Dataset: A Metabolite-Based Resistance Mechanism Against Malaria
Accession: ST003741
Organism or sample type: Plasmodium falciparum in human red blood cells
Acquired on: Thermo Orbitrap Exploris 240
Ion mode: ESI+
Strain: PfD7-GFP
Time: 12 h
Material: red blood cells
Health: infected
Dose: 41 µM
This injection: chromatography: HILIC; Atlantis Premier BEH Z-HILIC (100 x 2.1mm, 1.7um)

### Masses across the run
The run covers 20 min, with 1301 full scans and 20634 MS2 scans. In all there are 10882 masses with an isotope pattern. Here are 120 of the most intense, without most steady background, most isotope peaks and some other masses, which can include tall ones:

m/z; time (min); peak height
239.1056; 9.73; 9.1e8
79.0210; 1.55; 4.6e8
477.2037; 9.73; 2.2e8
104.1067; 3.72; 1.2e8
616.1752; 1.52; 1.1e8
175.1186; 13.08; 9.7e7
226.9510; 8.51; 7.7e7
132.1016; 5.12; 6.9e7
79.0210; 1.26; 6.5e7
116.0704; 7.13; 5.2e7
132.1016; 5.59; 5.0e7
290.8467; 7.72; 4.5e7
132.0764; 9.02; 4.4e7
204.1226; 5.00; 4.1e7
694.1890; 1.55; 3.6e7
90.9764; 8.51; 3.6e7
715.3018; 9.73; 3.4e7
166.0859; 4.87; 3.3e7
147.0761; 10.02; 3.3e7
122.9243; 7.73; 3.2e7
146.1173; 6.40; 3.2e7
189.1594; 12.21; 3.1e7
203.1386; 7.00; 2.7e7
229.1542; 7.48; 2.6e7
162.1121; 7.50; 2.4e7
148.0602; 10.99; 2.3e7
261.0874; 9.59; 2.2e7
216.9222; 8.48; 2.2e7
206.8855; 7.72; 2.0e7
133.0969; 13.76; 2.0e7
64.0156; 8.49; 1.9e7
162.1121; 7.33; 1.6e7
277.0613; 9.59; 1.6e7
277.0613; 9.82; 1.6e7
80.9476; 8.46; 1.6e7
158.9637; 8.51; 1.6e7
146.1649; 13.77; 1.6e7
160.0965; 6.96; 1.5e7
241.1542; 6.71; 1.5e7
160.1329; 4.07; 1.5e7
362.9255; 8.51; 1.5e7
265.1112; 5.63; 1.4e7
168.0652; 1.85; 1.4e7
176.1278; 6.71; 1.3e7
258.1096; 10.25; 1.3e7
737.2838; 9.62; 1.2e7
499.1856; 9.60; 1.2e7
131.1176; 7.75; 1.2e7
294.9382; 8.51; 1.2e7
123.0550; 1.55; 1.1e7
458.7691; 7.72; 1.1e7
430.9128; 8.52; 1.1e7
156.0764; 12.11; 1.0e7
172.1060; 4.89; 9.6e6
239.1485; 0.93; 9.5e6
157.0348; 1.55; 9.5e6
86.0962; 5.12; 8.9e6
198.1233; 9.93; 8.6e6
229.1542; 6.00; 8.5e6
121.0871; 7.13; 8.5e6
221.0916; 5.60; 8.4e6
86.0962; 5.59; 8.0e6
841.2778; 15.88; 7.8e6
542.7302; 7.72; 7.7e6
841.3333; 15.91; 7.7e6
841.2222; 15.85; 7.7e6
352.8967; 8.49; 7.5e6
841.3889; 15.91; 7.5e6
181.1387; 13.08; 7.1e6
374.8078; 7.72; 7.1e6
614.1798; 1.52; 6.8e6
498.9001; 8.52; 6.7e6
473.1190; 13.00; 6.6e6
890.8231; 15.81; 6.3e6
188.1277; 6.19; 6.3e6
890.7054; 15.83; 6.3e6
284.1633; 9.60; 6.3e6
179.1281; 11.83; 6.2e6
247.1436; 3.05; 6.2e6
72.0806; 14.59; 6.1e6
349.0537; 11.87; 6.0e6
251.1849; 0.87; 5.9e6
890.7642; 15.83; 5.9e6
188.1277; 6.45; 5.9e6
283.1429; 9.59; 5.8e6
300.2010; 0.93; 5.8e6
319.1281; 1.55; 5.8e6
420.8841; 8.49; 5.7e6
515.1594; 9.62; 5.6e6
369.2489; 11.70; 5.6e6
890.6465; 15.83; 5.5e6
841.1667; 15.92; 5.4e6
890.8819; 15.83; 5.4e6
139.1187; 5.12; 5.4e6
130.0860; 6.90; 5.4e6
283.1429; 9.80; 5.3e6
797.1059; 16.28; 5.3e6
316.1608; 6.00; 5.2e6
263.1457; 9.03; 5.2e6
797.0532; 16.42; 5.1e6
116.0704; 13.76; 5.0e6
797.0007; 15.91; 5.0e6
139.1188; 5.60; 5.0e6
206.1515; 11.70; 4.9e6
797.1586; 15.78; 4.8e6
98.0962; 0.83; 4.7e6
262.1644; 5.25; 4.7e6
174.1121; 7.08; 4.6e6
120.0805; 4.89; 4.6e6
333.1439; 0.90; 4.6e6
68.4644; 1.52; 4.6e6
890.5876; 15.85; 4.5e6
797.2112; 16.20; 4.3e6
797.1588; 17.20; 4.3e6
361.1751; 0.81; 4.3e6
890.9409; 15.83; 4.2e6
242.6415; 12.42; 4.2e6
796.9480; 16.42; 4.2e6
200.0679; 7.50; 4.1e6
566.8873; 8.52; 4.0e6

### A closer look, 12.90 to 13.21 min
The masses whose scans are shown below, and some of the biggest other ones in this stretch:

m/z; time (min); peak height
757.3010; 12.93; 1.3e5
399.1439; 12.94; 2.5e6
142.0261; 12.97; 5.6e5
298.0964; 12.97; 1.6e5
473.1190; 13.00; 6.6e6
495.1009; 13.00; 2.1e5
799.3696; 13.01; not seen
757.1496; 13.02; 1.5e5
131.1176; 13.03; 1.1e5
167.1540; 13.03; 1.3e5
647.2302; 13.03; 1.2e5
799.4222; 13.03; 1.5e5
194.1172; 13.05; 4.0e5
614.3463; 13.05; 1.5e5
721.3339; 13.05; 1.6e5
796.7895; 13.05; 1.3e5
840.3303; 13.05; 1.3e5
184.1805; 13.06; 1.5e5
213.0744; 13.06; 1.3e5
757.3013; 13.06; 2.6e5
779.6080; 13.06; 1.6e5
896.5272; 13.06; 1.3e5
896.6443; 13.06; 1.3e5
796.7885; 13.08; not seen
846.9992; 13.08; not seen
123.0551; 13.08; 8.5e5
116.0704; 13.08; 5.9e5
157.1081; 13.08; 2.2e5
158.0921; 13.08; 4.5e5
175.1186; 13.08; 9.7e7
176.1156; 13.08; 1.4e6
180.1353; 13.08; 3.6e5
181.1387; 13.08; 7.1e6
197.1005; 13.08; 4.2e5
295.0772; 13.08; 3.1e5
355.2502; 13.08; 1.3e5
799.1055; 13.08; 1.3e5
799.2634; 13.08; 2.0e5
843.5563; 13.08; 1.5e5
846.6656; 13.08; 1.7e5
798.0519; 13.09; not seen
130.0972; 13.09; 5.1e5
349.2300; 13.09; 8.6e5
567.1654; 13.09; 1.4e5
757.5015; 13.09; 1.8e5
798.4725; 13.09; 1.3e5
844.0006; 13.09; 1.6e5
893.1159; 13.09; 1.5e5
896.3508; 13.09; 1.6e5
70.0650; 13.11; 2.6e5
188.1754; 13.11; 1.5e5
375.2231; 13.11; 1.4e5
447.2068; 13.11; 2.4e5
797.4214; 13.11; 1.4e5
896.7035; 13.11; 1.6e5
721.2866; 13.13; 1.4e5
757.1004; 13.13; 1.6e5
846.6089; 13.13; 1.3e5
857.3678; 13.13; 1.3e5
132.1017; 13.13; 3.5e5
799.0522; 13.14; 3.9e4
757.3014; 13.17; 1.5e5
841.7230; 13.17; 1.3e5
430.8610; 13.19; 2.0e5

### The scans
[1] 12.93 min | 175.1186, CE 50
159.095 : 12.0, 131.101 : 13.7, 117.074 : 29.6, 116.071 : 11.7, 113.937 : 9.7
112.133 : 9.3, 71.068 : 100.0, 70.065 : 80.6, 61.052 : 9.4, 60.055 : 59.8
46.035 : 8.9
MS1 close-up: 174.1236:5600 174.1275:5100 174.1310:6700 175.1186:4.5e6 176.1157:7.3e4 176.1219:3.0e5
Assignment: The ion is C6H15N4O2+. Much of the strong signal is not assigned to this ion.

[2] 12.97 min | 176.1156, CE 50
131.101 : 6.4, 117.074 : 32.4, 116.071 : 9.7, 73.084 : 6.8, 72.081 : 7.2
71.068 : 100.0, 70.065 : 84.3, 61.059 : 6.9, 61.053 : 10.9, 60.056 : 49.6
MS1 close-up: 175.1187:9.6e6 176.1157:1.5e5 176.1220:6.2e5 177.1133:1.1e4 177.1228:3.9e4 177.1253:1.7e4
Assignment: Fragments with one fitting formula: 72.081 C4H10N+, 70.065 C4H8N+. Commonly read as 70.065 (proline immonium), though other structures fit. No formula scored well. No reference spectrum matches. The spectrum may be mixed.

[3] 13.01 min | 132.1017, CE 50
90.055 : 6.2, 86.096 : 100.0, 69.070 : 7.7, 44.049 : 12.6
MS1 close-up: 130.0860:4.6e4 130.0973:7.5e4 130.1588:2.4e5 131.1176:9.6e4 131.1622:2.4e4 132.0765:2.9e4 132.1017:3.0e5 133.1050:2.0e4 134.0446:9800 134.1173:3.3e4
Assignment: [M+H]+ of C6H13NO2; probably Leucine, CC(C)CC(N)C(=O)O or a near isomer. Likely class: Carboxylic acids and derivatives.
Fragment ions: 90.055: C3H8NO2+ (loss of C3H6) | 86.096: C5H12N+ (loss of CH2O2) | 69.070: C5H9+ (loss of CH5NO2) | 44.049: C2H6N+ (loss of C4H8O2)

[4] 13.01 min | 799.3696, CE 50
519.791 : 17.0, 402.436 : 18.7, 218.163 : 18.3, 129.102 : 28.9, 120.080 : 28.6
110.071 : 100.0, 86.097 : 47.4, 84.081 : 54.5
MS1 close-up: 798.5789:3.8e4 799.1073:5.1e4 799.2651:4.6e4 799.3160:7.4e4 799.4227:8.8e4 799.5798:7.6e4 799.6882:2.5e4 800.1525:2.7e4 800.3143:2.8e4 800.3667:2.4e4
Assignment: Fragments with one fitting formula: 129.102 C6H13N2O+, 120.080 C8H10N+, 110.071 C5H8N3+, 86.097 C5H12N+, 84.081 C5H10N+. Commonly read as 120.080 (phenylalanine immonium), 110.071 (histidine immonium), 86.097 (leucine or isoleucine immonium), though other structures fit. No formula scored well. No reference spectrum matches.

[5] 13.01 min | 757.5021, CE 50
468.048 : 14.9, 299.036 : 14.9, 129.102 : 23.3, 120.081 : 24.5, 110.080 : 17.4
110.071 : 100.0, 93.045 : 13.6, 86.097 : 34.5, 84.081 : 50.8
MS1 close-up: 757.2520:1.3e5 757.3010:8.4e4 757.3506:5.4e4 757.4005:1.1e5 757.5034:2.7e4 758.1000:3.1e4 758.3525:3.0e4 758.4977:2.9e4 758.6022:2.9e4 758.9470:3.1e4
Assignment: Fragments with one fitting formula: 129.102 C6H13N2O+, 120.081 C8H10N+, 110.071 C5H8N3+, 86.097 C5H12N+, 84.081 C5H10N+. Commonly read as 120.081 (phenylalanine immonium), 110.071 (histidine immonium), 86.097 (leucine or isoleucine immonium), though other structures fit. No formula scored well. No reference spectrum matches. The spectrum may be mixed.

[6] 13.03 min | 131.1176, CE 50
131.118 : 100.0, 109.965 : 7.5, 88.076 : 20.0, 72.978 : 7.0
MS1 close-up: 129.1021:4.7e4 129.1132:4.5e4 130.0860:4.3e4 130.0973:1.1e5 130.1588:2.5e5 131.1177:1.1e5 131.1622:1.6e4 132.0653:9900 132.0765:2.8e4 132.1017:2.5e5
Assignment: Likely formula C6H14N2O ([M+H]+, ion C6H15N2O+).
Fragment ions: 131.118: C6H15N2O+ precursor | 88.076: C4H10NO+ (loss of C2H5N)

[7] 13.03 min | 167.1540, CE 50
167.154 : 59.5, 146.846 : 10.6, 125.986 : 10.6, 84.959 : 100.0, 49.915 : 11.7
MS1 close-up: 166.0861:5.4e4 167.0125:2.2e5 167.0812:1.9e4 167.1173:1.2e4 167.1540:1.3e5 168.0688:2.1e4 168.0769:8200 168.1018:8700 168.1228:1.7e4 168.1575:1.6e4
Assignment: Best ion formula, uncertain: C10H19N2+. Much of the strong signal is not assigned to this ion. The spectrum may be mixed.

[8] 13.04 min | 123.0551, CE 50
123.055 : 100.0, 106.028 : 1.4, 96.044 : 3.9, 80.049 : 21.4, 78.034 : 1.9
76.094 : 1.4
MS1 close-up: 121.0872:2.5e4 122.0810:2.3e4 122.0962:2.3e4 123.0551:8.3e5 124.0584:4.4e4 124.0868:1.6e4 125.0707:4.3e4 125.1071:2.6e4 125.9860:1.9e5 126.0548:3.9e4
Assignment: Likely Nicotinamide, NC(=O)c1cccnc1 (C6H6N2O, [M+H]+). Likely class: Pyridines and derivatives.
Fragment ions: 123.055: C6H7N2O+ precursor | 106.028: C6H4NO+ (loss of NH3) | 96.044: C5H6NO+ (loss of HCN) | 80.049: C5H6N+ (loss of HNCO) | 78.034: C5H4N+ (loss of CH3NO)
Structure candidates for C6H6N2O [M+H]+, most likely first: Nicotinamide, NC(=O)c1cccnc1 (0.71) | none of these (0.29)

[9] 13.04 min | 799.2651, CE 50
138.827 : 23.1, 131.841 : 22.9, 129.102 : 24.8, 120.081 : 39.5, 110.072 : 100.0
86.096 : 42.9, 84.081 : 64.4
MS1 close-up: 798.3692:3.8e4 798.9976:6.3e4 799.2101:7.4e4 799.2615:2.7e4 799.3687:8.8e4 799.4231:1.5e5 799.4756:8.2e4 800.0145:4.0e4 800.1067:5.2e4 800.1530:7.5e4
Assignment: Fragments with one fitting formula: 129.102 C6H13N2O+, 120.081 C8H10N+, 110.072 C5H8N3+, 86.096 C5H12N+, 84.081 C5H10N+. Commonly read as 120.081 (phenylalanine immonium), 110.072 (histidine immonium), 86.096 (leucine or isoleucine immonium), though other structures fit. No formula scored well. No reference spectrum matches. The spectrum may be mixed.

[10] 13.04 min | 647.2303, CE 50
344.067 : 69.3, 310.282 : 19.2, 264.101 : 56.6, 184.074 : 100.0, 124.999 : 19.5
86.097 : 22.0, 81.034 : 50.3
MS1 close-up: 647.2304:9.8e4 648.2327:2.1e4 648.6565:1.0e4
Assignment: Fragments with one fitting formula: 86.097 C5H12N+, 81.034 C5H5O+. No formula scored well. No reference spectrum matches.

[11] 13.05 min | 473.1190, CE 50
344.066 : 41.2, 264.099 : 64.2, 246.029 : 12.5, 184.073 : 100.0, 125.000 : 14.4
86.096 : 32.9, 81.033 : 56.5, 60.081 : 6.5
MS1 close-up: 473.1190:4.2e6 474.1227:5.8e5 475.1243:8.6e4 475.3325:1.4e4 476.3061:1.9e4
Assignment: Likely formula C14H26N4O10P2 ([M+H]+, ion C14H27N4O10P2+). Likely class: Organooxygen compounds.
Fragment ions: 344.066: C10H20NO8P2+ | 264.099: C10H19NO5P+ | 184.073: C5H15NO4P+ | 125.000: C2H6O4P+ | 86.096: C5H12N+ | 81.033: C5H5O+ | 60.081: C3H10N+
Structure candidates for C14H26N4O10P2 [M+H]+, most likely first: C[N+](C)(C)CCOP(=O)(O)OP(=O)([O-])OCC1OC(n2ccc(N)nc2=O)CC1O (0.31) | none of these (0.69)

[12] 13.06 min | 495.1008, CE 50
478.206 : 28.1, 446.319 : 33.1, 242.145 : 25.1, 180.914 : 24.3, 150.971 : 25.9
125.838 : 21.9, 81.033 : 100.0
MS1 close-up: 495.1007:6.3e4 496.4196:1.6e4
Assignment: Elutes with scan 11, and together they fit one molecule, C14H26N4O10P2, as [M+H]+ there and [M+Na]+ here. So this ion is probably C14H26N4NaO10P2+.

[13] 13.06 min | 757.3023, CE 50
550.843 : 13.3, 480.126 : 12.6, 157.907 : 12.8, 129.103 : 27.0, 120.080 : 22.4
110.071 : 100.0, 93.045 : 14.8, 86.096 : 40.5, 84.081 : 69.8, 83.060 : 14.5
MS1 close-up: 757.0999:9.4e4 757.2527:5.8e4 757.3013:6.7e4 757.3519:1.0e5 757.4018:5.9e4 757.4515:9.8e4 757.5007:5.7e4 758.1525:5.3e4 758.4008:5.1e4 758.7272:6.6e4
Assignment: Fragments with one fitting formula: 129.103 C6H13N2O+, 120.080 C8H10N+, 110.071 C5H8N3+, 93.045 C5H5N2+, 86.096 C5H12N+, 84.081 C5H10N+, 83.060 C4H7N2+. Commonly read as 120.080 (phenylalanine immonium), 110.071 (histidine immonium), 86.096 (leucine or isoleucine immonium), though other structures fit. No formula scored well. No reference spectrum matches. The spectrum may be mixed.

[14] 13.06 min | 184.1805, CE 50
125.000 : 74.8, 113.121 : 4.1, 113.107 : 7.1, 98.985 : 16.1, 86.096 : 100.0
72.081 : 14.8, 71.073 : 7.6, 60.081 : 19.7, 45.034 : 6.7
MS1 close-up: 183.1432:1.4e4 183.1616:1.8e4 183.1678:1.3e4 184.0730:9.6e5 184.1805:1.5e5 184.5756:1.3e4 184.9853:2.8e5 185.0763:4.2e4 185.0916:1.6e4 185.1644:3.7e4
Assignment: Best ion formula, uncertain: C10H22N3+. The spectrum may be mixed.
Fragment ions: 113.107: C6H13N2+ (loss of C4H9N) | 86.096: C5H12N+ (loss of C5H10N2) | 72.081: C4H10N+ | 60.081: C3H10N+

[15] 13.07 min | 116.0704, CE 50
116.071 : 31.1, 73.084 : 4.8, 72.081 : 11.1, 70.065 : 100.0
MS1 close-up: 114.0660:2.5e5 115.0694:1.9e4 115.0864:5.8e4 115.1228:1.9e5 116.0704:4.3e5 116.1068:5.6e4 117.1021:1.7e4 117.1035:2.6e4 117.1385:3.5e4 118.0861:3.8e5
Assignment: Appears at about the same time as scan 1, which has this ion among its fragments, so it may be a piece broken off in the ion source. Without that clue: The ion is C5H10NO2+. Likely class: Carboxylic acids and derivatives. May be an in-source fragment.
Fragment ions: 116.071: C5H10NO2+ precursor | 72.081: C4H10N+ (loss of CO2) | 70.065: C4H8N+ (loss of CH2O2)

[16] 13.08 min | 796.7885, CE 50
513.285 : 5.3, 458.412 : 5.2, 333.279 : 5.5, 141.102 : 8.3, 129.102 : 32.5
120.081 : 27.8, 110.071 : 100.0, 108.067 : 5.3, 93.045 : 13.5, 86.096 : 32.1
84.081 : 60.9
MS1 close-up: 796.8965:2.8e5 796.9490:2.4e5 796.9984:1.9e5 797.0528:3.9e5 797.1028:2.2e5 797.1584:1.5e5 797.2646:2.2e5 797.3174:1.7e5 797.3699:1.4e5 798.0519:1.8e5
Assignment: Fragments with one fitting formula: 141.102 C7H13N2O+, 129.102 C6H13N2O+, 120.081 C8H10N+, 110.071 C5H8N3+, 93.045 C5H5N2+, 86.096 C5H12N+, 84.081 C5H10N+. Commonly read as 120.081 (phenylalanine immonium), 110.071 (histidine immonium), 86.096 (leucine or isoleucine immonium), though other structures fit. No formula scored well. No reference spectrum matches.

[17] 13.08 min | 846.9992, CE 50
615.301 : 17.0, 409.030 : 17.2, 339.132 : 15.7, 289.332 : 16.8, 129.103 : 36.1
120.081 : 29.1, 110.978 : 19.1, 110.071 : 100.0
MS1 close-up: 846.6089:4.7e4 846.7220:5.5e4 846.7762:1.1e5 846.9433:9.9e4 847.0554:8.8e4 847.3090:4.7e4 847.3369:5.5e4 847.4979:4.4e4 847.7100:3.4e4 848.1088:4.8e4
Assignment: Fragments with one fitting formula: 120.081 C8H10N+, 110.071 C5H8N3+. Commonly read as 120.081 (phenylalanine immonium), 110.071 (histidine immonium), though other structures fit. No formula scored well. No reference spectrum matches.

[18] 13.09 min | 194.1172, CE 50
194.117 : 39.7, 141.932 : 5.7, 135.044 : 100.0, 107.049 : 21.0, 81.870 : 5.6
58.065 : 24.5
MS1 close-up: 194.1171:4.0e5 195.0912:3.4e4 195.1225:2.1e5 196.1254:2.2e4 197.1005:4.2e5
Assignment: Losses from the precursor: C3H9N to 135.044. Fragments with one fitting formula: 107.049 C7H7O+, 58.065 C3H8N+. No formula scored well. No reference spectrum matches.

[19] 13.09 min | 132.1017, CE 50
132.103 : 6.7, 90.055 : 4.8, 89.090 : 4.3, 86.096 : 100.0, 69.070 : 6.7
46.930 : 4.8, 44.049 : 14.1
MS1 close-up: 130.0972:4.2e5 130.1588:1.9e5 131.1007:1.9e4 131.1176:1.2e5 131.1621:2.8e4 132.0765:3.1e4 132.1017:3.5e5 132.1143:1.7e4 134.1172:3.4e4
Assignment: [M+H]+ of C6H13NO2; probably Leucine, CC(C)CC(N)C(=O)O or a near isomer. Likely class: Carboxylic acids and derivatives.
Fragment ions: 132.103: C6H14NO2+ precursor | 90.055: C3H8NO2+ (loss of C3H6) | 86.096: C5H12N+ (loss of CH2O2) | 69.070: C5H9+ (loss of CH5NO2) | 44.049: C2H6N+ (loss of C4H8O2)

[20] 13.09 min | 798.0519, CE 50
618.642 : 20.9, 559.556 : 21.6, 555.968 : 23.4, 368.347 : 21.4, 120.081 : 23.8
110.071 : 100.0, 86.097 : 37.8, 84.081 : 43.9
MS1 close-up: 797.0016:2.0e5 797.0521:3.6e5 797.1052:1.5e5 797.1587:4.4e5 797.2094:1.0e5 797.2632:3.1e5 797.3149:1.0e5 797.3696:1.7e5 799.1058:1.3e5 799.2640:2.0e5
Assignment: Fragments with one fitting formula: 120.081 C8H10N+, 110.071 C5H8N3+, 86.097 C5H12N+, 84.081 C5H10N+. Commonly read as 120.081 (phenylalanine immonium), 110.071 (histidine immonium), 86.097 (leucine or isoleucine immonium), though other structures fit. No formula scored well. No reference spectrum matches.

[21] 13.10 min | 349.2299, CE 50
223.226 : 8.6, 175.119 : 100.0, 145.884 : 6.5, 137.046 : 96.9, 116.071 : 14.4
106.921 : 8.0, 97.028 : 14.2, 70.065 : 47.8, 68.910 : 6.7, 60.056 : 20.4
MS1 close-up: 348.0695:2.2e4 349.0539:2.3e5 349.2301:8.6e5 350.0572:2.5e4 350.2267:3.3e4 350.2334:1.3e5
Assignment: Elutes with scan 1, and together they fit one molecule, C6H14N4O2, as [M+H]+ there and [2M+H]+ here. The ion is then C12H29N8O4+.
Fragment ions: 175.119: C6H15N4O2+ | 137.046: C5H5N4O+ | 116.071: C5H10NO2+ | 97.028: C5H5O2+ | 70.065: C4H8N+

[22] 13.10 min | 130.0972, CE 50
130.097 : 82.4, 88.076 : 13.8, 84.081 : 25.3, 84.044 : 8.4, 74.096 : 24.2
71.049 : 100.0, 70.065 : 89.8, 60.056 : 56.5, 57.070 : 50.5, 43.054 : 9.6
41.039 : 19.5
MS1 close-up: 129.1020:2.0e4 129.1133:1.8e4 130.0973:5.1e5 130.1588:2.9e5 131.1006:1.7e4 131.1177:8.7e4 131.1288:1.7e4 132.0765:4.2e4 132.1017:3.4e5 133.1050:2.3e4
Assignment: The ion is C5H12N3O+. May be an in-source fragment.
Fragment ions: 130.097: C5H12N3O+ precursor | 88.076: C4H10NO+ (loss of CH2N2) | 84.044: C4H6NO+ (loss of CH6N2) | 74.096: C4H12N+ (loss of CN2O) | 71.049: C4H7O+ (loss of CH5N3) | 70.065: C4H8N+ (loss of CH4N2O) | 57.070: C4H9+ (loss of CH3N3O) | 43.054: C3H7+ (loss of C2H5N3O) | 41.039: C3H5+ (loss of C2H7N3O)

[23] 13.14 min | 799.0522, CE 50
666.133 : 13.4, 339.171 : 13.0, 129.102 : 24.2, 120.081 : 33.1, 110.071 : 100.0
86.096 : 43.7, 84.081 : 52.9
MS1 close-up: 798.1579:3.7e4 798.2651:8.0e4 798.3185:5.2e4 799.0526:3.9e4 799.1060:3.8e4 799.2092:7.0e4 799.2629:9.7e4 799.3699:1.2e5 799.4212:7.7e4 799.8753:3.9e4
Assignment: Fragments with one fitting formula: 129.102 C6H13N2O+, 110.071 C5H8N3+, 86.096 C5H12N+, 84.081 C5H10N+. Commonly read as 110.071 (histidine immonium), 86.096 (leucine or isoleucine immonium), 84.081 (lysine or pipecolate immonium), though other structures fit. No formula scored well. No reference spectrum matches. The spectrum may be mixed.

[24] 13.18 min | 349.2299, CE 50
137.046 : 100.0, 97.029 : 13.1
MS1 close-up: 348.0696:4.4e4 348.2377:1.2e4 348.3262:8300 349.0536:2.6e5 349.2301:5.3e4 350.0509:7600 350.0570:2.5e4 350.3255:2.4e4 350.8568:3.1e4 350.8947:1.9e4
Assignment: This mass peaks at the same time as that of scan 1, and the two masses fit one molecule, C6H14N4O2, as [M+H]+ there and [2M+H]+ here. The ion is then C12H29N8O4+.
Fragment ions: 137.046: C5H5N4O+ | 97.029: C5H5O2+

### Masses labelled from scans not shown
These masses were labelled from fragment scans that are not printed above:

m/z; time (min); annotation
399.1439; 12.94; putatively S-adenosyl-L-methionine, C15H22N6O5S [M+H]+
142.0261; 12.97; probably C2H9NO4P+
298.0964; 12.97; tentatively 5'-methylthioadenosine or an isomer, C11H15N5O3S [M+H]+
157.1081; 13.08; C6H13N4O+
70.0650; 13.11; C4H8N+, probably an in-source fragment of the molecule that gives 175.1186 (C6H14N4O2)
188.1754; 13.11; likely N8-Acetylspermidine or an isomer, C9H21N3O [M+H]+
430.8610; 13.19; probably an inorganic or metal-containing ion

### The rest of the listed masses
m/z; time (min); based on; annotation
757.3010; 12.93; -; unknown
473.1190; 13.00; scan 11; probably C14H26N4O10P2 [M+H]+
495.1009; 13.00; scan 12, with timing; probably [M+Na]+ of the molecule that gives 473.1190 (C14H26N4O10P2)
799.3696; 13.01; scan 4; unknown
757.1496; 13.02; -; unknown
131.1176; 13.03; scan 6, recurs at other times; probably C6H14N2O [M+H]+ (perhaps background, or a peak's tail)
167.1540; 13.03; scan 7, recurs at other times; tentatively C10H19N2+ (the spectrum may be mixed) (perhaps background, or a peak's tail)
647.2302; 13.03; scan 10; unknown
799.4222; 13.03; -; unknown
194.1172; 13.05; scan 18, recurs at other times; unknown (perhaps background, or a peak's tail)
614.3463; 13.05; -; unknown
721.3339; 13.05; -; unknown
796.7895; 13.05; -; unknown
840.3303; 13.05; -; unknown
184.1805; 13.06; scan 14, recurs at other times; tentatively C10H22N3+ (the spectrum may be mixed) (perhaps background, or a peak's tail)
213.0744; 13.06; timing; probably [M+K]+ of the molecule that gives 175.1186 (C6H14N4O2)
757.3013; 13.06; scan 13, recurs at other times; unknown (perhaps background, or a peak's tail)
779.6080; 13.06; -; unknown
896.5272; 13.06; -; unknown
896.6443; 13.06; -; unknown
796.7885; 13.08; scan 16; unknown
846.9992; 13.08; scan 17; unknown
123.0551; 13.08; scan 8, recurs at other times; likely Nicotinamide, C6H6N2O [M+H]+ (perhaps background, or a peak's tail)
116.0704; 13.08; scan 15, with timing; C5H10NO2+, probably an in-source fragment of the molecule that gives 175.1186 (C6H14N4O2)
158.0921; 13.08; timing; probably [M+H-NH3]+ of the molecule that gives 175.1186 (C6H14N4O2)
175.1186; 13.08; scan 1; probably C6H15N4O2+ (the spectrum may be mixed), which with 197.1005, 213.0744, 349.2300, 158.0921, 70.0650 and 116.0704 fits [M+H]+ of C6H14N4O2
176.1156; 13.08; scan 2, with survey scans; probably an isotope peak of 175.1186
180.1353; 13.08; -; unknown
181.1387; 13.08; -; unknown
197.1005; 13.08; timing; probably [M+Na]+ of the molecule that gives 175.1186 (C6H14N4O2)
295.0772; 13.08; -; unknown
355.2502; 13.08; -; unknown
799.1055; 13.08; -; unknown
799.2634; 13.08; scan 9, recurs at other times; unknown (perhaps background, or a peak's tail)
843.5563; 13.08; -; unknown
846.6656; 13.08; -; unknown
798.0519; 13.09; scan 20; unknown
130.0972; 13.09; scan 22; C5H12N3O+
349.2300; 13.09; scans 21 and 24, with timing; probably [2M+H]+ of the molecule that gives 175.1186 (C6H14N4O2)
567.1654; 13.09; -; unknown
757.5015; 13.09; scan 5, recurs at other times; unknown (perhaps background, or a peak's tail)
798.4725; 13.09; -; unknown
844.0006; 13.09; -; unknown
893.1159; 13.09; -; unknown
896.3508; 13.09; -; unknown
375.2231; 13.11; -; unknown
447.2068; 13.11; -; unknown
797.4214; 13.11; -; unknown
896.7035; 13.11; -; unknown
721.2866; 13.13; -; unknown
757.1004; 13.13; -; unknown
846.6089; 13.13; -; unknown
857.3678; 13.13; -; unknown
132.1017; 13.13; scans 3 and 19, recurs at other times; likely Leucine or an isomer, C6H13NO2 [M+H]+ (perhaps background, or a peak's tail)
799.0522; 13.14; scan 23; unknown
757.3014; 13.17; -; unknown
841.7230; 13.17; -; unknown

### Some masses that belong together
- At 13.00 min, 2 masses probably come from one molecule, C14H26N4O10P2: 473.1190 [M+H]+ and 495.1009 [M+Na]+.
- At 13.08 min, 7 masses probably come from one molecule, C6H14N4O2: 175.1186 [M+H]+, 197.1005 [M+Na]+, 213.0744 [M+K]+, 349.2300 [2M+H]+, 158.0921 [M+H-NH3]+, 70.0650 fragment and 116.0704 fragment.